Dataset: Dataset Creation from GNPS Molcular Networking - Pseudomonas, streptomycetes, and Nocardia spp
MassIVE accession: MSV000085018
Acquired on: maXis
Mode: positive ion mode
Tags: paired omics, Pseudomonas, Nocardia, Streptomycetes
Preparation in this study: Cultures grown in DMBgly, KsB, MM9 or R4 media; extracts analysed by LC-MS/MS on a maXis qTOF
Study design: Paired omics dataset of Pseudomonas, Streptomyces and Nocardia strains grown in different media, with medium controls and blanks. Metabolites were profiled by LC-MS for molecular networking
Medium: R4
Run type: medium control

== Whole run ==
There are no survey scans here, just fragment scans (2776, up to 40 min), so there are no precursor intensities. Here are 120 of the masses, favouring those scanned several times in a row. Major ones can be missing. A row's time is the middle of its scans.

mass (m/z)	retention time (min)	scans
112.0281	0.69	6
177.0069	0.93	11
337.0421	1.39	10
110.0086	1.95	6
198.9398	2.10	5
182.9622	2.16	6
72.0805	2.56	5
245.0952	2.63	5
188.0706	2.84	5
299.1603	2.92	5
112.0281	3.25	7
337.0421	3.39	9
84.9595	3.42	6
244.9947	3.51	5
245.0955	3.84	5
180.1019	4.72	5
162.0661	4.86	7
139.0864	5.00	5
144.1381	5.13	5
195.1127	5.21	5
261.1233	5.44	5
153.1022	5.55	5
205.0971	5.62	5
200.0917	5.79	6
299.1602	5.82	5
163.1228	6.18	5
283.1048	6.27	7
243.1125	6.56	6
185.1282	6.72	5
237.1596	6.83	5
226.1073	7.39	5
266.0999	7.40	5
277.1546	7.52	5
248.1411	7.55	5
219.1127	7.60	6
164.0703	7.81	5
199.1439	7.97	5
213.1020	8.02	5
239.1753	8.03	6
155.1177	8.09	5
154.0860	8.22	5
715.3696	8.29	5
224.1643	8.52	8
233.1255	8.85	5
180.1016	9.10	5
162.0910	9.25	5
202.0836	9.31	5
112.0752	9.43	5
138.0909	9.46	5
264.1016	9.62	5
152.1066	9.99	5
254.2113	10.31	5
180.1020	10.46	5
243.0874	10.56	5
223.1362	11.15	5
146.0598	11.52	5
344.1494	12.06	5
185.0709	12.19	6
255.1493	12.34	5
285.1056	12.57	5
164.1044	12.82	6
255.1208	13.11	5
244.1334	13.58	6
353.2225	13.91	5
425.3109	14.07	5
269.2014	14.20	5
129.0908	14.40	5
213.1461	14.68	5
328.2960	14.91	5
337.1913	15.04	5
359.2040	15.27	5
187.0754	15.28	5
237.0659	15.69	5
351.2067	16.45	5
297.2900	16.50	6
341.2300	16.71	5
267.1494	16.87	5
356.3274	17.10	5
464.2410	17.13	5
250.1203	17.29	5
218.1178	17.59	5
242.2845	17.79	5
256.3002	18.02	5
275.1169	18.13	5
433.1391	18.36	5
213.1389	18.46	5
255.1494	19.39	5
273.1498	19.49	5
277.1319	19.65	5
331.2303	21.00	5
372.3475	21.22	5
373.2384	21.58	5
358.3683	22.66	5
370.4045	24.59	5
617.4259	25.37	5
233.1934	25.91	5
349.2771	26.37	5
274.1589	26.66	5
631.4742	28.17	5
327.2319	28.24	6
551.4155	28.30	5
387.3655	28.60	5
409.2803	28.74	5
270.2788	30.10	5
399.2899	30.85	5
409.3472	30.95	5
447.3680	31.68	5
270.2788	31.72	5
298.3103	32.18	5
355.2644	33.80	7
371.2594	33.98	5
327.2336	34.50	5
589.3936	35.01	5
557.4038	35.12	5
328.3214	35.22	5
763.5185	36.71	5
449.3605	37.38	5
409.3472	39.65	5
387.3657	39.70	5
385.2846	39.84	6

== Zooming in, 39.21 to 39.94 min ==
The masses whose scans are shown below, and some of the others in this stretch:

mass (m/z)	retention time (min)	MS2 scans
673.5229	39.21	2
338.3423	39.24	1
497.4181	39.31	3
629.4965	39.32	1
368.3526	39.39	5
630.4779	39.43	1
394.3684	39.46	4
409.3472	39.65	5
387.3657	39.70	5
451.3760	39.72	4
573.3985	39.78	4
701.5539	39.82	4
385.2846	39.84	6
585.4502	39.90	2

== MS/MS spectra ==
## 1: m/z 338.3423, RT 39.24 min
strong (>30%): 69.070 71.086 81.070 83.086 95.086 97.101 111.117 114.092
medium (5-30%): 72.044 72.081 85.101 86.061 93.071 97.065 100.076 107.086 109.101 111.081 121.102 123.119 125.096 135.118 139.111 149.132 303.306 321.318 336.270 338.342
Ion formula C22H44NO+; adduct and structure open. Likely class: Fatty Acyls.
Annotated peaks: 69.070 = C5H9+; 71.086 = C5H11+; 72.044 = C3H6NO+; 72.081 = C4H10N+; 81.070 = C6H9+; 83.086 = C6H11+; 85.101 = C6H13+; 86.061 = C4H8NO+; 93.071 = C7H9+; 95.086 = C7H11+; 97.065 = C6H9O+; 97.101 = C7H13+; 100.076 = C5H10NO+; 107.086 = C8H11+; 109.101 = C8H13+; 111.081 = C7H11O+; 111.117 = C8H15+; 114.092 = C6H12NO+; 121.102 = C9H13+; 125.096 = C8H13O+; 135.118 = C10H15+; 139.111 = C9H15O+; 149.132 = C11H17+; 303.306 = C22H39+; 338.342 = C22H44NO+ (precursor)

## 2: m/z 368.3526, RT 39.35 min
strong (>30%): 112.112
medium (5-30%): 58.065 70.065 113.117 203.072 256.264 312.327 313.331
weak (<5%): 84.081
Ion C23H46NO2+, likely [M+H]+ of C23H45NO2; structure open.
Annotated peaks: 58.065 = C3H8N+; 70.065 = C4H8N+; 84.081 = C5H10N+; 112.112 = C7H14N+; 256.264 = C16H34NO+; 312.327 = C20H42NO+

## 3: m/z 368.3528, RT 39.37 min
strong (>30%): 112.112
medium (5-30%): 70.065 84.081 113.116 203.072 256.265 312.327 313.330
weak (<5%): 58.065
Ion C23H46NO2+, likely [M+H]+ of C23H45NO2; structure open.
Annotated peaks: 58.065 = C3H8N+; 70.065 = C4H8N+; 84.081 = C5H10N+; 112.112 = C7H14N+; 256.265 = C16H34NO+; 312.327 = C20H42NO+

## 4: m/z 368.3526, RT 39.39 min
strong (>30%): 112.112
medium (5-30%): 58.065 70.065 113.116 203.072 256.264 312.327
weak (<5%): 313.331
Ion C23H46NO2+, likely [M+H]+ of C23H45NO2; structure open.
Annotated peaks: 58.065 = C3H8N+; 70.065 = C4H8N+; 112.112 = C7H14N+; 256.264 = C16H34NO+; 312.327 = C20H42NO+

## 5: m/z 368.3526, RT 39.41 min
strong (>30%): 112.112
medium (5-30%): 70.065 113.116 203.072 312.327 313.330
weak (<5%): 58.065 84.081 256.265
Ion C23H46NO2+, likely [M+H]+ of C23H45NO2; structure open.
Annotated peaks: 58.065 = C3H8N+; 70.065 = C4H8N+; 84.081 = C5H10N+; 112.112 = C7H14N+; 256.265 = C16H34NO+; 312.327 = C20H42NO+

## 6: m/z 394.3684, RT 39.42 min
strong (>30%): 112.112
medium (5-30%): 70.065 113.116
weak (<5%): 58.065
Ion C25H48NO2+, likely [M+H]+ of C25H47NO2; structure open.
Annotated peaks: 58.065 = C3H8N+; 70.065 = C4H8N+; 112.112 = C7H14N+

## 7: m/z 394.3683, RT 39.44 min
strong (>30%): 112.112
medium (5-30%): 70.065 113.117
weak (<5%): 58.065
Ion C25H48NO2+, likely [M+H]+ of C25H47NO2; structure open.
Annotated peaks: 58.065 = C3H8N+; 70.065 = C4H8N+; 112.112 = C7H14N+

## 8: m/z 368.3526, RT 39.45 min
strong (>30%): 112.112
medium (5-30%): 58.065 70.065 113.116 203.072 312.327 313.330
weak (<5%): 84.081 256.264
Ion C23H46NO2+, likely [M+H]+ of C23H45NO2; structure open.
Annotated peaks: 58.065 = C3H8N+; 70.065 = C4H8N+; 84.081 = C5H10N+; 112.112 = C7H14N+; 256.264 = C16H34NO+; 312.327 = C20H42NO+

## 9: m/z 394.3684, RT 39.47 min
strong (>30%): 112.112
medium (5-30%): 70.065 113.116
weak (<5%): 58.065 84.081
Ion C25H48NO2+, likely [M+H]+ of C25H47NO2; structure open.
Annotated peaks: 58.065 = C3H8N+; 70.065 = C4H8N+; 84.081 = C5H10N+; 112.112 = C7H14N+

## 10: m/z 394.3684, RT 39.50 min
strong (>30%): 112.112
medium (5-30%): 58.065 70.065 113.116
Ion C25H48NO2+, likely [M+H]+ of C25H47NO2; structure open.
Annotated peaks: 58.065 = C3H8N+; 70.065 = C4H8N+; 112.112 = C7H14N+

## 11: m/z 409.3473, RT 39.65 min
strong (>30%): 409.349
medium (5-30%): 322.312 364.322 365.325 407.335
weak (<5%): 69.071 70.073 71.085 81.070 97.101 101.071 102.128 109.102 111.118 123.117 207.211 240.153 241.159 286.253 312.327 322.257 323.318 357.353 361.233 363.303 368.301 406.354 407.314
Ion formula probably C24H50NaOS+. This ion alone may not settle the call.

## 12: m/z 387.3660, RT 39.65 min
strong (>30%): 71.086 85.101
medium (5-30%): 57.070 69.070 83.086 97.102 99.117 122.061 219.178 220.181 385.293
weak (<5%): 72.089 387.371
Ion C24H51OS+, likely [M+H]+ of C24H50OS; structure open.
Possible structures for C24H50OS [M+H]+ (probability): 1-dodecylsulfinyldodecane, CCCCCCCCCCCCS(=O)CCCCCCCCCCCC 0.30; 5-dodecan-5-ylsulfinyldodecane, CCCCCCCC(CCCC)S(=O)C(CCCC)CCCCCCC 0.06; none of these 0.64
Annotated peaks: 57.070 = C4H9+; 69.070 = C5H9+; 71.086 = C5H11+; 83.086 = C6H11+; 85.101 = C6H13+; 97.102 = C7H13+; 99.117 = C7H15+; 219.178 = C12H27OS+; 387.371 = C24H51OS+ (precursor)

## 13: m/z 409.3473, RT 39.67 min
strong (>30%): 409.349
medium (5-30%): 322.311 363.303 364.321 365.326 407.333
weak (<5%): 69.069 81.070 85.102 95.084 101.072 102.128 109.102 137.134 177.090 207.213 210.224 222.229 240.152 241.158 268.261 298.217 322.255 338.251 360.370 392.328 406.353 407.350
Elutes with scan 12, and the two masses fit one molecule, C24H50OS, as [M+H]+ there and [M+Na]+ here. So this ion is probably C24H50NaOS+.

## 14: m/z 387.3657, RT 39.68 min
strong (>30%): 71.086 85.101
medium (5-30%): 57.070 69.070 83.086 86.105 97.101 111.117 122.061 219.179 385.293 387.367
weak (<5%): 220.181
Ion C24H51OS+, likely [M+H]+ of C24H50OS; structure open.
Possible structures for C24H50OS [M+H]+ (probability): 1-dodecylsulfinyldodecane, CCCCCCCCCCCCS(=O)CCCCCCCCCCCC 0.30; 5-dodecan-5-ylsulfinyldodecane, CCCCCCCC(CCCC)S(=O)C(CCCC)CCCCCCC 0.06; none of these 0.64
Annotated peaks: 57.070 = C4H9+; 69.070 = C5H9+; 71.086 = C5H11+; 83.086 = C6H11+; 85.101 = C6H13+; 97.101 = C7H13+; 111.117 = C8H15+; 219.179 = C12H27OS+; 387.367 = C24H51OS+ (precursor)

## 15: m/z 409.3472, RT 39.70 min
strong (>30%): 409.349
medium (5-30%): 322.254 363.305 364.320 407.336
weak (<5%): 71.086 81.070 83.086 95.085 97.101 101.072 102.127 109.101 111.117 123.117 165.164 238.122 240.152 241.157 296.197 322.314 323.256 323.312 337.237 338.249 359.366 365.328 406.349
Appears at about the same time as scan 12, and the two masses fit one molecule, C24H50OS, as [M+H]+ there and [M+Na]+ here. That would make the ion C24H50NaOS+.

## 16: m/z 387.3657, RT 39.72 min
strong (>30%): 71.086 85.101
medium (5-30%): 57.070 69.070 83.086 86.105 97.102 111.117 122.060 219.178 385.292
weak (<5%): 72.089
Ion C24H51OS+, likely [M+H]+ of C24H50OS; structure open.
Possible structures for C24H50OS [M+H]+ (probability): 1-dodecylsulfinyldodecane, CCCCCCCCCCCCS(=O)CCCCCCCCCCCC 0.30; 5-dodecan-5-ylsulfinyldodecane, CCCCCCCC(CCCC)S(=O)C(CCCC)CCCCCCC 0.06; none of these 0.64
Annotated peaks: 57.070 = C4H9+; 69.070 = C5H9+; 71.086 = C5H11+; 83.086 = C6H11+; 85.101 = C6H13+; 97.102 = C7H13+; 111.117 = C8H15+; 219.178 = C12H27OS+

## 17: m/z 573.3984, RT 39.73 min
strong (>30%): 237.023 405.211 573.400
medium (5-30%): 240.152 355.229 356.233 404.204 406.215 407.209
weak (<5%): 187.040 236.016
Ion formula probably C30H62NaO4S2+.
Annotated peaks: 355.229 = C18H36NaO3S+; 405.211 = C18H38NaO4S2+; 573.400 = C30H62NaO4S2+ (precursor)

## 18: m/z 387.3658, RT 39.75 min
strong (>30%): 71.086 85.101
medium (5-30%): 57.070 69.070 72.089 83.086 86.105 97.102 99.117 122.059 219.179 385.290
Ion C24H51OS+, likely [M+H]+ of C24H50OS; structure open.
Possible structures for C24H50OS [M+H]+ (probability): 1-dodecylsulfinyldodecane, CCCCCCCCCCCCS(=O)CCCCCCCCCCCC 0.30; 5-dodecan-5-ylsulfinyldodecane, CCCCCCCC(CCCC)S(=O)C(CCCC)CCCCCCC 0.06; none of these 0.64
Annotated peaks: 57.070 = C4H9+; 69.070 = C5H9+; 71.086 = C5H11+; 83.086 = C6H11+; 85.101 = C6H13+; 97.102 = C7H13+; 99.117 = C7H15+; 219.179 = C12H27OS+

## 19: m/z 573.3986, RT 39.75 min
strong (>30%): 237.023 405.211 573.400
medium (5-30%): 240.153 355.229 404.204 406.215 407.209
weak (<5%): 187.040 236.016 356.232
Ion formula probably C30H62NaO4S2+.
Annotated peaks: 355.229 = C18H36NaO3S+; 405.211 = C18H38NaO4S2+; 573.400 = C30H62NaO4S2+ (precursor)

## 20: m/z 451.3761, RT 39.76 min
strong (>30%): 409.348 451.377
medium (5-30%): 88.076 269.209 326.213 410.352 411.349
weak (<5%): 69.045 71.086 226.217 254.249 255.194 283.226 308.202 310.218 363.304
Low-mass fragments fit 88.076 C4H10NO+, 71.086 C5H11+, 69.045 C3H5N2+.

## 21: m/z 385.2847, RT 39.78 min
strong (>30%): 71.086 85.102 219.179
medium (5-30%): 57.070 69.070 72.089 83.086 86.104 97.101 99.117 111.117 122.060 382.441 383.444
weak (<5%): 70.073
Low-mass fragments fit 111.117 C8H15+, 99.117 C7H15+, 97.101 C7H13+, 85.102 C6H13+, 83.086 C6H11+, 71.086 C5H11+, 69.070 C5H9+, 57.070 C4H9+.

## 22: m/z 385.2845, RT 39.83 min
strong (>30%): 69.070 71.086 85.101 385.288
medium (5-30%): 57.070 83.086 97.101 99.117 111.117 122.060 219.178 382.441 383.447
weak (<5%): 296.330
Formula candidates: C24H37N2O2+ 0.59. The first would be C24H36N2O2 as [M+H]+. If C24H37N2O2+: fragment formulas: 122.060 C7H8NO+, 111.117 C8H15+, 99.117 C7H15+, 97.101 C7H13+, 85.101 C6H13+, 83.086 C6H11+, 71.086 C5H11+, 69.070 C5H9+, 57.070 C4H9+.

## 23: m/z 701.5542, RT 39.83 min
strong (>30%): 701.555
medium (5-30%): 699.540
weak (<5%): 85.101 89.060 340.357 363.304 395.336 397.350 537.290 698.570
Low-mass fragments fit 89.060 C4H9O2+, 85.101 C6H13+.

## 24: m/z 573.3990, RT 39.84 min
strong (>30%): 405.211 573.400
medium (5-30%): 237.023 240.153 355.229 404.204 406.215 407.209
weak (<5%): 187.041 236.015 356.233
Ion formula probably C30H62NaO4S2+.
Annotated peaks: 187.041 = C6H12NaO3S+; 355.229 = C18H36NaO3S+; 405.211 = C18H38NaO4S2+; 573.400 = C30H62NaO4S2+ (precursor)

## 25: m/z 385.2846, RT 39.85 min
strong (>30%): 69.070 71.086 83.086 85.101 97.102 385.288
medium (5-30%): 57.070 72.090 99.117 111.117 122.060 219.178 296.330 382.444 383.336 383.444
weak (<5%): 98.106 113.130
Formula candidates: C24H37N2O2+ 0.63. The first would be C24H36N2O2 as [M+H]+. If C24H37N2O2+: assigned product ions: 122.060 C7H8NO+, 111.117 C8H15+, 99.117 C7H15+, 97.102 C7H13+, 85.101 C6H13+, 83.086 C6H11+, 71.086 C5H11+, 69.070 C5H9+, 57.070 C4H9+.

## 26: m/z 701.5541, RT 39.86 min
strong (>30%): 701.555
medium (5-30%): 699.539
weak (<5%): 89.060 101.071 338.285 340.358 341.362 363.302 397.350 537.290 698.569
Low-mass fragments fit 101.071 C4H9N2O+, 89.060 C4H9O2+.

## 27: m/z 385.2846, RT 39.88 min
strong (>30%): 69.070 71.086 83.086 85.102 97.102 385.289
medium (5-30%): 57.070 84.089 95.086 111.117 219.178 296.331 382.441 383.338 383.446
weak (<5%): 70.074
Formula candidates: C24H37N2O2+ 0.48. Low-mass fragments fit 111.117 C8H15+, 97.102 C7H13+, 95.086 C7H11+, 85.102 C6H13+, 83.086 C6H11+, 71.086 C5H11+, 69.070 C5H9+, 57.070 C4H9+.

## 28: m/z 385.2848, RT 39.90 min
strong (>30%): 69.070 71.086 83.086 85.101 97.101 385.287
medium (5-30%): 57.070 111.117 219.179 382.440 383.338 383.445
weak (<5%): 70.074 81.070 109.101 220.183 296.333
Low-mass fragments fit 111.117 C8H15+, 109.101 C8H13+, 97.101 C7H13+, 85.101 C6H13+, 83.086 C6H11+, 81.070 C6H9+, 71.086 C5H11+, 69.070 C5H9+, 57.070 C4H9+.

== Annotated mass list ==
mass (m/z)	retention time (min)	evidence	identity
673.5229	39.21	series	probably an ethoxylated polymer, one of a series 44.026 Da apart in neutral mass
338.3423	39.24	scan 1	C22H44NO+
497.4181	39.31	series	probably an ethoxylated polymer, one of a series 44.026 Da apart in neutral mass
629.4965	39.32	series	probably an ethoxylated polymer, one of a series 44.026 Da apart in neutral mass
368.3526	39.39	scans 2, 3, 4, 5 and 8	probably C23H45NO2 [M+H]+
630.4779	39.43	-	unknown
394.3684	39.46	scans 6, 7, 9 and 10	probably C25H47NO2 [M+H]+
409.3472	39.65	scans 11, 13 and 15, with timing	probably [M+Na]+ of the molecule that gives 387.3657 (C24H50OS)
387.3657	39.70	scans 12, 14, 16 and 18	probably C24H50OS [M+H]+
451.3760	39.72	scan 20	unknown
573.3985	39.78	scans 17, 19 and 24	tentatively C30H62NaO4S2+
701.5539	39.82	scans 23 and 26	unknown
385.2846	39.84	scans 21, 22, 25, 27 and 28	unknown
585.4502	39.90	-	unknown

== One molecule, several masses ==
- At 39.70 min, 2 masses probably come from one molecule, C24H50OS: 387.3657 [M+H]+ and 409.3472 [M+Na]+.